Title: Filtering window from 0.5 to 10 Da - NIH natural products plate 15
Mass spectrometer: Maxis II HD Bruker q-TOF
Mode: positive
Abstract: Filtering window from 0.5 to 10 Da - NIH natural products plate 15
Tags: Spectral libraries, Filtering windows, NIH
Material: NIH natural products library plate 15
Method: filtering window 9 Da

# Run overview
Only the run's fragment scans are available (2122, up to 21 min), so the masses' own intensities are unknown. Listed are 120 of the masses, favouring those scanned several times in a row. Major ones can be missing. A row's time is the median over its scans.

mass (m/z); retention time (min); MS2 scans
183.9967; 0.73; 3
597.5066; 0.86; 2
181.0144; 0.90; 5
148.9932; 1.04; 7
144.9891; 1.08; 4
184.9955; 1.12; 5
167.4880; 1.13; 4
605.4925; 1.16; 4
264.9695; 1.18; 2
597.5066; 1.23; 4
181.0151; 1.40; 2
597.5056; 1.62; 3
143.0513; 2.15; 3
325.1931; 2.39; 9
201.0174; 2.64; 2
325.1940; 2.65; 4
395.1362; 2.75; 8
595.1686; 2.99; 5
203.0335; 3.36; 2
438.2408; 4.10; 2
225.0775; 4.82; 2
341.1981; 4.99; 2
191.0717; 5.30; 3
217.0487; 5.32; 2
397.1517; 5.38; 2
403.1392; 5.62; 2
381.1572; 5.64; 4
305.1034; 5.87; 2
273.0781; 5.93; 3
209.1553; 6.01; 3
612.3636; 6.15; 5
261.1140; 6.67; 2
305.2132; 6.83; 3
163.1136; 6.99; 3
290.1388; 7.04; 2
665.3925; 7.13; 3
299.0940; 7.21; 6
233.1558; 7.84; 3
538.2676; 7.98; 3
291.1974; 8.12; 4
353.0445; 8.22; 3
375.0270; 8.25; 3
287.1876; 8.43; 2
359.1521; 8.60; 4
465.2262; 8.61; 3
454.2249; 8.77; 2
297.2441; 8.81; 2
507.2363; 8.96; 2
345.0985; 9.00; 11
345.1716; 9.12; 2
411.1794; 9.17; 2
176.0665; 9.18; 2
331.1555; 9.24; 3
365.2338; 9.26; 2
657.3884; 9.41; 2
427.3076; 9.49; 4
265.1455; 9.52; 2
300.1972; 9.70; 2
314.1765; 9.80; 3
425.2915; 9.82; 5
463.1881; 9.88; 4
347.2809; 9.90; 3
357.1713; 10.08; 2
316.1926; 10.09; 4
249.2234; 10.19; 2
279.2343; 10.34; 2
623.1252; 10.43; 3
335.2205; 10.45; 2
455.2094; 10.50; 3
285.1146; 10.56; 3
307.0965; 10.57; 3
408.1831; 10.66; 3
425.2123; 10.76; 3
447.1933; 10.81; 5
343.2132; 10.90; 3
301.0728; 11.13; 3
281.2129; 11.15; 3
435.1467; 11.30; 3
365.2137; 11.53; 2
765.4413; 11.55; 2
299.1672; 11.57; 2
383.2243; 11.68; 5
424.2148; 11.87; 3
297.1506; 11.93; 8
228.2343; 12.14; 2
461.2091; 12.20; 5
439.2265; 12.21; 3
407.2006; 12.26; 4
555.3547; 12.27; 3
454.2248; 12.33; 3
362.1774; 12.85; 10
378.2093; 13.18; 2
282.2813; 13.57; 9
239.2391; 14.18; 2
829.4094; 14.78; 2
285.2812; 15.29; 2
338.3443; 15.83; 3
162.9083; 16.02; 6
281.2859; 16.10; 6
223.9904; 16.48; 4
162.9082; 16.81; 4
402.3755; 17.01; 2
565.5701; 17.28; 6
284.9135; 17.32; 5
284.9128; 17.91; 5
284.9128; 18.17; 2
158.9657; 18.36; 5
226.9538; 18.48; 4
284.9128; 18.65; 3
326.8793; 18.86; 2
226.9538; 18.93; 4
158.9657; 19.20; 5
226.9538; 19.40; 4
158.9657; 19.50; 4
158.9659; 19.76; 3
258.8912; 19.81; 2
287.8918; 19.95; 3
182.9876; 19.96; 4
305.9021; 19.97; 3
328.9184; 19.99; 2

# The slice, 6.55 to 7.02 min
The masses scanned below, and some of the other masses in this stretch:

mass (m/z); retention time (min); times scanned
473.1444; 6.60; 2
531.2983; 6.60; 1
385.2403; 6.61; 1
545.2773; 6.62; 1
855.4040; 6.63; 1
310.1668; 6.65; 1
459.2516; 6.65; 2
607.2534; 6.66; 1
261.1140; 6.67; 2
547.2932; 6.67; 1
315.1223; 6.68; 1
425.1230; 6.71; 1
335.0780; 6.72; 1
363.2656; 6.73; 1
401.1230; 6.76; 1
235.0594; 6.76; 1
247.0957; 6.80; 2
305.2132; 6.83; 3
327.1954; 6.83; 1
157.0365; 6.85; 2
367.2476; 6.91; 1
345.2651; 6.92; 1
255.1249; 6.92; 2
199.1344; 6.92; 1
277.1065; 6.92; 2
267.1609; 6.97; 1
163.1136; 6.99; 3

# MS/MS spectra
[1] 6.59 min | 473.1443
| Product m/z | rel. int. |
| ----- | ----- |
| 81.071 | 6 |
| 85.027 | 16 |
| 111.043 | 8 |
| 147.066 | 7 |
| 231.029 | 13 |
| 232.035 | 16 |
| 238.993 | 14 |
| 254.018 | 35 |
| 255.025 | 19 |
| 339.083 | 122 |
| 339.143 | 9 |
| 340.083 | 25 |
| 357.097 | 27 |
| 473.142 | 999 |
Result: Fragment formulas: 339.083 C17H16NaO6+, 85.027 C2H6NaO2+. Likely formula C22H26O10 ([M+Na]+, ion C22H26NaO10+).

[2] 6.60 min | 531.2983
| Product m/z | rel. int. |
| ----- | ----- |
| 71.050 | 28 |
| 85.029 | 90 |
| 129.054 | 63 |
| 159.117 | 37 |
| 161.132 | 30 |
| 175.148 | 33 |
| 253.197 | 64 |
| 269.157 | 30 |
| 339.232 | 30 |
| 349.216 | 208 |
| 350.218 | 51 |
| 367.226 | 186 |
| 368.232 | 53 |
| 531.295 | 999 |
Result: Assigned ions: 367.226 C24H31O3+, 349.216 C24H29O2+, 253.197 C19H25+, 159.117 C12H15+, 129.054 C6H9O3+, 85.029 C4H5O2+. C30H42O8, [M+H]+: Proscillaridin or an isomer (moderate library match). CC1OC(OC2C=C3CCC4C(CCC5(C)C(c6ccc(=O)oc6)CCC45O)C3(C)CC2)C(O)C(O)C1O

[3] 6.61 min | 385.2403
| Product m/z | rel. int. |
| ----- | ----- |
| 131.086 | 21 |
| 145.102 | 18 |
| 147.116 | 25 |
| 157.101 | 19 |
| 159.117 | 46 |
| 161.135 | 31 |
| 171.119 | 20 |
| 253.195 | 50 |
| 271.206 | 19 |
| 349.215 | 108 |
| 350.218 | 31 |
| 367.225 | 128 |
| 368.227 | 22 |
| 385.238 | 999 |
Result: Assigned ions: 271.206 C19H27O+, 253.195 C19H25+, 159.117 C12H15+, 157.101 C12H13+, 145.102 C11H13+, 131.086 C10H11+. Likely formula C24H32O4 ([M+H]+, ion C24H33O4+).

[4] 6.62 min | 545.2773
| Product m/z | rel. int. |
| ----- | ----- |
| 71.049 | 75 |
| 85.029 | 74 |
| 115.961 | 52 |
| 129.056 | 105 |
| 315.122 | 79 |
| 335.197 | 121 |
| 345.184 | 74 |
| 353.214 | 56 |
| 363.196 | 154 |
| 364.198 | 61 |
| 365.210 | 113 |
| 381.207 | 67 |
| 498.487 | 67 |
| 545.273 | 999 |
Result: Fragment formulas: 365.210 C24H29O3+, 363.196 C24H27O3+, 129.056 C6H9O3+. Ion formula probably C30H41O9+.

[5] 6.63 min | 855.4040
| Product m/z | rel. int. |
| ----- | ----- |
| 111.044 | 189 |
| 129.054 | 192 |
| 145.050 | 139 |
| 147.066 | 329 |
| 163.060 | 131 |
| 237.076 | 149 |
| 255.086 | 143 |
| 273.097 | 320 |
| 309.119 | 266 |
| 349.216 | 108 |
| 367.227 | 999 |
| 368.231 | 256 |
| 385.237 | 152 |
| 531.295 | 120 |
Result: Assigned product ions: 367.227 C24H31O3+, 273.097 C12H17O7+, 147.066 C6H11O4+. Likely formula C42H62O18 ([M+H]+, ion C42H63O18+).
Chance of each structure for C42H62O18 [M+H]+:
Glucoscillaren A, CC1OC(OC2C=C3CCC4C(CCC5(C)C(c6ccc(=O)oc6)CCC45O)C3(C)CC2)C(O)C(O)C1OC1OC(CO)C(OC2OC(CO)C(O)C(O)C2O)C(O)C1O 0.43
CC1OC(OC2C(OC3C(O)C(CO)OC(OC4C=C5CCC6C(CCC7(C)C(c8ccc(=O)oc8)CCC67O)C5(C)CC4)C3O)OC(CO)C(O)C2O)C(O)C(O)C1O 0.12
CC1OC(OC2C(CO)OC(OC3C(CO)OC(OC4C=C5CCC6C(CCC7(C)C(c8ccc(=O)oc8)CCC67O)C5(C)CC4)C(O)C3O)C(O)C2O)C(O)C(O)C1O 0.08
other 0.37

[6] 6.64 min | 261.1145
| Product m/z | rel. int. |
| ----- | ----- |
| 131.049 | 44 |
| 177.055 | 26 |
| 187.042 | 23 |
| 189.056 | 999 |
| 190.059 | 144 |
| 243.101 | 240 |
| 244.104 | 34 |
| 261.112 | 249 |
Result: Fragment formulas: 243.101 C15H15O3+, 189.056 C11H9O3+, 131.049 C9H7O+. Ion formula C15H17O4+; adduct and structure open. Likely class: Coumarins and derivatives.

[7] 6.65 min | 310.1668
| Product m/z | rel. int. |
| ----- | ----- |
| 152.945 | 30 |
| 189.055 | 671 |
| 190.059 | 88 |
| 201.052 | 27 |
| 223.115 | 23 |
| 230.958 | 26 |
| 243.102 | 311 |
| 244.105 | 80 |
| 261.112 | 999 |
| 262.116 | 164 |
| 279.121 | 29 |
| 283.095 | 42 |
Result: Fragments: 261.112 C15H17O4+, 243.102 C15H15O3+. [M+NH4]+ of C16H20O5; a weak lead is COc1ccc2ccc(=O)oc2c1CC(O)C(C)(C)OC or something close to it.
Chance of each structure for C16H20O5 [M+NH4]+:
COc1ccc2ccc(=O)oc2c1CC(O)C(C)(C)OC 0.33
other 0.67

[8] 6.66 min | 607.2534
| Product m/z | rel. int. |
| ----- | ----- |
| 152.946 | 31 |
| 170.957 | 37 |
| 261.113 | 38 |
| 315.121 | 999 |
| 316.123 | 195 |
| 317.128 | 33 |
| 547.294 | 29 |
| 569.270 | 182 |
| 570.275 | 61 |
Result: Elutes with scan 7, and the two masses fit one molecule, C16H20O5, as [M+NH4]+ there and [2M+Na]+ here. [2M+Na]+ of C16H20O5; a weak lead is COc1ccc2ccc(=O)oc2c1CC(O)C(C)(C)OC or something close to it. This ion alone may not settle the call.

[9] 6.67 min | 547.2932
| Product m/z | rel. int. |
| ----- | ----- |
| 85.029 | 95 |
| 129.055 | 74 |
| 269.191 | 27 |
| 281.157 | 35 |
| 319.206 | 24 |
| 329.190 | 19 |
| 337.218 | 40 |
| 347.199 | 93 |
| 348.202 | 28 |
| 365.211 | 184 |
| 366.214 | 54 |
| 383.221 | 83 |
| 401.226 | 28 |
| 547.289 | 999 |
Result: Fragment formulas: 383.221 C24H31O4+, 365.211 C24H29O3+, 337.218 C23H29O2+, 269.191 C19H25O+, 129.055 C6H9O3+, 85.029 C4H5O2+. Ion formula probably C30H43O9+.
Chance of each structure for C30H42O9 [M+H]+:
CC1OC(OC2CCC3(C=O)C(CCC4C3CCC3(C)C(c5ccc(=O)oc5)CCC43O)C2)C(O)C(O)C1O 0.13
CC1OC(OC2C=C3CCC4C(CC(O)C5(C)C(c6ccc(=O)oc6)CCC45O)C3(C)CC2)C(O)C(O)C1O 0.10
other 0.77

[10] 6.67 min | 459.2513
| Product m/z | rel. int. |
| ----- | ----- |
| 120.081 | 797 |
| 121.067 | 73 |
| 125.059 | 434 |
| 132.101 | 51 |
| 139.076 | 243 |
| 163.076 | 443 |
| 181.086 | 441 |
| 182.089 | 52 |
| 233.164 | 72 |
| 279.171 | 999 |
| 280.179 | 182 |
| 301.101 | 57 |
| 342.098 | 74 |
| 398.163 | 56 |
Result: Peaks explained: 279.171 C15H23N2O3+, 181.086 C10H13O3+, 163.076 C10H11O2+, 120.081 C8H10N+. Ion formula probably C25H35N2O6+.

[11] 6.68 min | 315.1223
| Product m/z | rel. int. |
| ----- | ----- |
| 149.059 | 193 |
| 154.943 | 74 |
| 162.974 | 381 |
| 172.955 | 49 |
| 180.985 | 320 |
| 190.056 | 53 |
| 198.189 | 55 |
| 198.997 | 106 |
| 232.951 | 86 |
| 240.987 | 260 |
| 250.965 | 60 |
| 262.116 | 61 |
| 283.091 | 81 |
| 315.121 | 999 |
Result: Elutes with scan 7, and the two masses fit one molecule, C16H20O5, as [M+NH4]+ there and [M+Na]+ here. That would make the ion C16H20NaO5+.

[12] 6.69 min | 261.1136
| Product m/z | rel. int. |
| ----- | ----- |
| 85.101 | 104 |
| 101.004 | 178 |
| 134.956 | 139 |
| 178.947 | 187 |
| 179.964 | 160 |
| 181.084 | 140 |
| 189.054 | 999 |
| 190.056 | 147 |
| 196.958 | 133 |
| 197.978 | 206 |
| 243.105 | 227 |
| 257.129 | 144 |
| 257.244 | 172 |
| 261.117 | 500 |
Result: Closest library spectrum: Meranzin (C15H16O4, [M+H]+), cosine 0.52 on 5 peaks; too weak to name it. Ranked ion formulas (unconfirmed): C15H17O4+, score 0.26. Low-mass fragments fit 85.101 C6H13+.

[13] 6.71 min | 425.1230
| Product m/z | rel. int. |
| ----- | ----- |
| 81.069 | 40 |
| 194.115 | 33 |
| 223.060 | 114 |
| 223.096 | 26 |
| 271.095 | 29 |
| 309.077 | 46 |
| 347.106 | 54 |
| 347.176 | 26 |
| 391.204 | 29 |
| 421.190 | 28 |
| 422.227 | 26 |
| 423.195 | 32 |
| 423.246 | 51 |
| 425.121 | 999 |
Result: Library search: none. No confident formula. Low-mass fragments fit 81.069 C6H9+.

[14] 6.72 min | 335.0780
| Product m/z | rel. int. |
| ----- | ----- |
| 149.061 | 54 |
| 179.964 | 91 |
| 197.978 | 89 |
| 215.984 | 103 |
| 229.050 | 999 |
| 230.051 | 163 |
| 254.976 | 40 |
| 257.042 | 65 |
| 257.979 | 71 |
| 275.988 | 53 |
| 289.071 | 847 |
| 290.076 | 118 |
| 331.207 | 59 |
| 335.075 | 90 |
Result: Assigned product ions: 289.071 C15H13O6+, 229.050 C13H9O4+. Ion formula C16H15O8+; adduct and structure open.

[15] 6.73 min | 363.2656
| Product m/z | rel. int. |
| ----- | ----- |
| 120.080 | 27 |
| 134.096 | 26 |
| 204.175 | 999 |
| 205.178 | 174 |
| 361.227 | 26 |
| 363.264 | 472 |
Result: Likely formula C21H34N2O3 ([M+H]+, ion C21H35N2O3+).
Chance of each structure for C21H34N2O3 [M+H]+:
CCCCCCNC(Cc1ccccc1)C(=O)NC(CC(C)C)C(=O)O (in silico) 0.12
other 0.88

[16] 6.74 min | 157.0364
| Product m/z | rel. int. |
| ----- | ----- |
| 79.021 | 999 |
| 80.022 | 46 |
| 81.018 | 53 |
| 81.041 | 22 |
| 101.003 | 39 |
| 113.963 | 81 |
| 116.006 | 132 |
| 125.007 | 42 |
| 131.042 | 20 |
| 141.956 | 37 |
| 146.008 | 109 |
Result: Ion formula C4H13O2S2+; adduct and structure open. This scan alone may not settle the call.

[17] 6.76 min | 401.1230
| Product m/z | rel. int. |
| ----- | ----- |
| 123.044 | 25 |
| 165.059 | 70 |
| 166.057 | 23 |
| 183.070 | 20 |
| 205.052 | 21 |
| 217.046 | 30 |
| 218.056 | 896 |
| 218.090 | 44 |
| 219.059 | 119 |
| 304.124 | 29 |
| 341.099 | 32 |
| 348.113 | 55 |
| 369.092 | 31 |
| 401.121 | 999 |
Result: Likely formula C19H22O8 ([M+Na]+, ion C19H22NaO8+). Likely class: Benzene and substituted derivatives.

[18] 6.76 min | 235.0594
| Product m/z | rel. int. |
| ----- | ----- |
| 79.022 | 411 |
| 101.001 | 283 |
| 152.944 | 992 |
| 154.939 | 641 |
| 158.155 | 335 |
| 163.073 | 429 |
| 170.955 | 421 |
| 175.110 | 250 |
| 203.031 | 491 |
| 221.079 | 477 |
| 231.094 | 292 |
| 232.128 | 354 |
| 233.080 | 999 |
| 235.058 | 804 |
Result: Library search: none. No confident formula. Mass differences fit CH4O to 203.031.

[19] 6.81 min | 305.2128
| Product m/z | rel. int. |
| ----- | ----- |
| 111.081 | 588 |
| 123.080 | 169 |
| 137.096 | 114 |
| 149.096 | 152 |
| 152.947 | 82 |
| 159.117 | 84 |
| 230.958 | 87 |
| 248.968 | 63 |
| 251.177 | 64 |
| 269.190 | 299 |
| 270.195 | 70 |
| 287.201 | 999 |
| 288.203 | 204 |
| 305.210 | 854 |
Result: Fragments: 287.201 C19H27O2+, 269.190 C19H25O+, 149.096 C10H13O+, 137.096 C9H13O+, 123.080 C8H11O+, 111.081 C7H11O+. Likely formula C19H28O3 ([M+H]+, ion C19H29O3+).
Chance of each structure for C19H28O3 [M+H]+:
CC1=C2CCC34CC(CCC3C2(C)CCC1=O)C(O)(CO)C4 0.35
other 0.65

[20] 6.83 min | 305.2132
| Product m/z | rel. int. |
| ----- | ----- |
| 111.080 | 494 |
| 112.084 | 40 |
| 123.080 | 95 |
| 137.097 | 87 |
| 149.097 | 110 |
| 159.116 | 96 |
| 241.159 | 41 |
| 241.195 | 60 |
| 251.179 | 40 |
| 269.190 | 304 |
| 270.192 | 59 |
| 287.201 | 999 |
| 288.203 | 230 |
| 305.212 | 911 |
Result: Assigned ions: 287.201 C19H27O2+, 269.190 C19H25O+, 149.097 C10H13O+, 111.080 C7H11O+. Likely formula C19H28O3 ([M+H]+, ion C19H29O3+).
Chance of each structure for C19H28O3 [M+H]+:
CC1=C2CCC34CC(CCC3C2(C)CCC1=O)C(O)(CO)C4 0.35
other 0.65

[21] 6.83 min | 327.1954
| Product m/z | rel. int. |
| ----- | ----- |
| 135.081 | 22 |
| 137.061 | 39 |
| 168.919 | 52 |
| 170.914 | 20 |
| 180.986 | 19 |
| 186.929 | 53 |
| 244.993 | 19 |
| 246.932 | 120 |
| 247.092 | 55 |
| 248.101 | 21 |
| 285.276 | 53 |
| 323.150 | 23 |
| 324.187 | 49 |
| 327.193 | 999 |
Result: Appears at about the same time as scan 19, and together they fit one molecule, C19H28O3, as [M+H]+ there and [M+Na]+ here. The ion is then C19H28NaO3+.

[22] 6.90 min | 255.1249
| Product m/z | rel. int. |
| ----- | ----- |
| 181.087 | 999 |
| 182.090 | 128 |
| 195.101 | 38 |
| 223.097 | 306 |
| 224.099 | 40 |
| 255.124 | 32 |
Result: Likely formula C13H18O5 ([M+H]+, ion C13H19O5+).

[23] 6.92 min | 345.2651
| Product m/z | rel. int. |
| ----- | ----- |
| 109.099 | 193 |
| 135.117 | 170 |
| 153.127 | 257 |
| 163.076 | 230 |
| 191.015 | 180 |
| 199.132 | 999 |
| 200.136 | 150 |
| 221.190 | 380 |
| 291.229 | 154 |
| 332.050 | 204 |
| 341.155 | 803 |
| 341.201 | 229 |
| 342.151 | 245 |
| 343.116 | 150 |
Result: Peaks explained: 163.076 C10H11O2+, 153.127 C10H17O+, 135.117 C10H15+. Ion formula probably C19H37O5+. Some main peaks are unassigned, so the spectrum may be mixed.

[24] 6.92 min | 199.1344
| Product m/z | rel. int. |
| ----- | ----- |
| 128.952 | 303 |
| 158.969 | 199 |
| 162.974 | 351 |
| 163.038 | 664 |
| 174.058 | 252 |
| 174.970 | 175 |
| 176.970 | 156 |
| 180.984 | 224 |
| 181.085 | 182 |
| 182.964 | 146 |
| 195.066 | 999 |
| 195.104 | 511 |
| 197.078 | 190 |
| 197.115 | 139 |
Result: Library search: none. No confident formula.

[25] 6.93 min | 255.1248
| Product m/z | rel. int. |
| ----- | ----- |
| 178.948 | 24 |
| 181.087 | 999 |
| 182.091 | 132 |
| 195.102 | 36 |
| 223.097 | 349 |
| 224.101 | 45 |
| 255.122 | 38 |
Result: Peaks explained: 223.097 C12H15O4+, 181.087 C10H13O3+. Likely formula C13H18O5 ([M+H]+, ion C13H19O5+).

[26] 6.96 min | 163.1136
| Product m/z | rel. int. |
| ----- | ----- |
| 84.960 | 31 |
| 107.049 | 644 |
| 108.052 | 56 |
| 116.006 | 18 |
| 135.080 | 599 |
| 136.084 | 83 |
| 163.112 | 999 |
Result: Assigned product ions: 135.080 C9H11O+, 107.049 C7H7O+. Ion formula C11H15O+; adduct and structure open.

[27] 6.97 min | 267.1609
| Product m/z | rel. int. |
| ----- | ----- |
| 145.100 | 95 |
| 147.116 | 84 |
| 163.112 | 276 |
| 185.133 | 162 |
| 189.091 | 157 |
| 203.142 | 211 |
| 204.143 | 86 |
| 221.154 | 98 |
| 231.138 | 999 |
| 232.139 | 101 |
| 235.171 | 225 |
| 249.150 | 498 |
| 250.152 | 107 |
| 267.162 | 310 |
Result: Likely formula C15H22O4 ([M+H]+, ion C15H23O4+). Likely class: Prenol lipids.

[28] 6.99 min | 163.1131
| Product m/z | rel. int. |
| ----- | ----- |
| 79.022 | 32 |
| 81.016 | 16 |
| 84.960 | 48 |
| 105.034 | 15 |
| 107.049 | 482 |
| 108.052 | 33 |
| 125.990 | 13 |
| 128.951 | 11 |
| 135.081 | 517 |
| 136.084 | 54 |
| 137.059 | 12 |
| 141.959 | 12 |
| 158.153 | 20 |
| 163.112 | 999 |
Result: Likely formula C11H14O ([M+H]+, ion C11H15O+). This scan alone may not settle the call.

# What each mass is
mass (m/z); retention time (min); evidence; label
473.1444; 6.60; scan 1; probably C22H26O10 [M+Na]+
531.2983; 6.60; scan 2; tentatively Proscillaridin or an isomer, C30H42O8 [M+H]+
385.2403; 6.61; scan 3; probably C24H32O4 [M+H]+
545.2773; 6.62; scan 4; tentatively C30H41O9+
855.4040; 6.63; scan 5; probably C42H62O18 [M+H]+
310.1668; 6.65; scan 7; tentatively COc1ccc2ccc(=O)oc2c1CC(O)C(C)(C)OC or an isomer, C16H20O5 [M+NH4]+
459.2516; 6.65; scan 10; tentatively C25H35N2O6+
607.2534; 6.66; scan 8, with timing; probably [2M+Na]+ of the molecule that gives 310.1668 (tentatively COc1ccc2ccc(=O)oc2c1CC(O)C(C)(C)OC or an isomer)
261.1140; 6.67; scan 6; C15H17O4+
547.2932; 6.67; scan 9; tentatively C30H43O9+
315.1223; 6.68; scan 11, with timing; probably [M+Na]+ of the molecule that gives 310.1668 (tentatively COc1ccc2ccc(=O)oc2c1CC(O)C(C)(C)OC or an isomer)
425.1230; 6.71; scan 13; unknown
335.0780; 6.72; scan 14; C16H15O8+
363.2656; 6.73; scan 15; probably C21H34N2O3 [M+H]+
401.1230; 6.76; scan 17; probably C19H22O8 [M+Na]+
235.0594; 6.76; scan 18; unknown
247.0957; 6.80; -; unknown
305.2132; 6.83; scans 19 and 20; probably C19H28O3 [M+H]+
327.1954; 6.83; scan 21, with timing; probably [M+Na]+ of the molecule that gives 305.2132 (C19H28O3)
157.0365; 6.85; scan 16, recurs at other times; probably C4H13O2S2+ (perhaps background, or a peak's tail)
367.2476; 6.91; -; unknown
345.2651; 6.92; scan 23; tentatively C19H37O5+ (the spectrum may be mixed)
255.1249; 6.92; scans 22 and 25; probably C13H18O5 [M+H]+
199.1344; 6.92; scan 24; unknown
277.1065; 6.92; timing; probably [M+Na]+ of the molecule that gives 255.1249 (C13H18O5)
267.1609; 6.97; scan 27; probably C15H22O4 [M+H]+
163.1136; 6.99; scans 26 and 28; probably C11H14O [M+H]+

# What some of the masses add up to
- At 6.65 min, 3 masses probably come from one molecule, tentatively COc1ccc2ccc(=O)oc2c1CC(O)C(C)(C)OC or an isomer (C16H20O5): 310.1668 [M+NH4]+, 315.1223 [M+Na]+ and 607.2534 [2M+Na]+.
- At 6.83 min, 2 masses probably come from one molecule, C19H28O3: 305.2132 [M+H]+ and 327.1954 [M+Na]+.
- At 6.92 min, 2 masses probably come from one molecule, C13H18O5: 255.1249 [M+H]+ and 277.1065 [M+Na]+.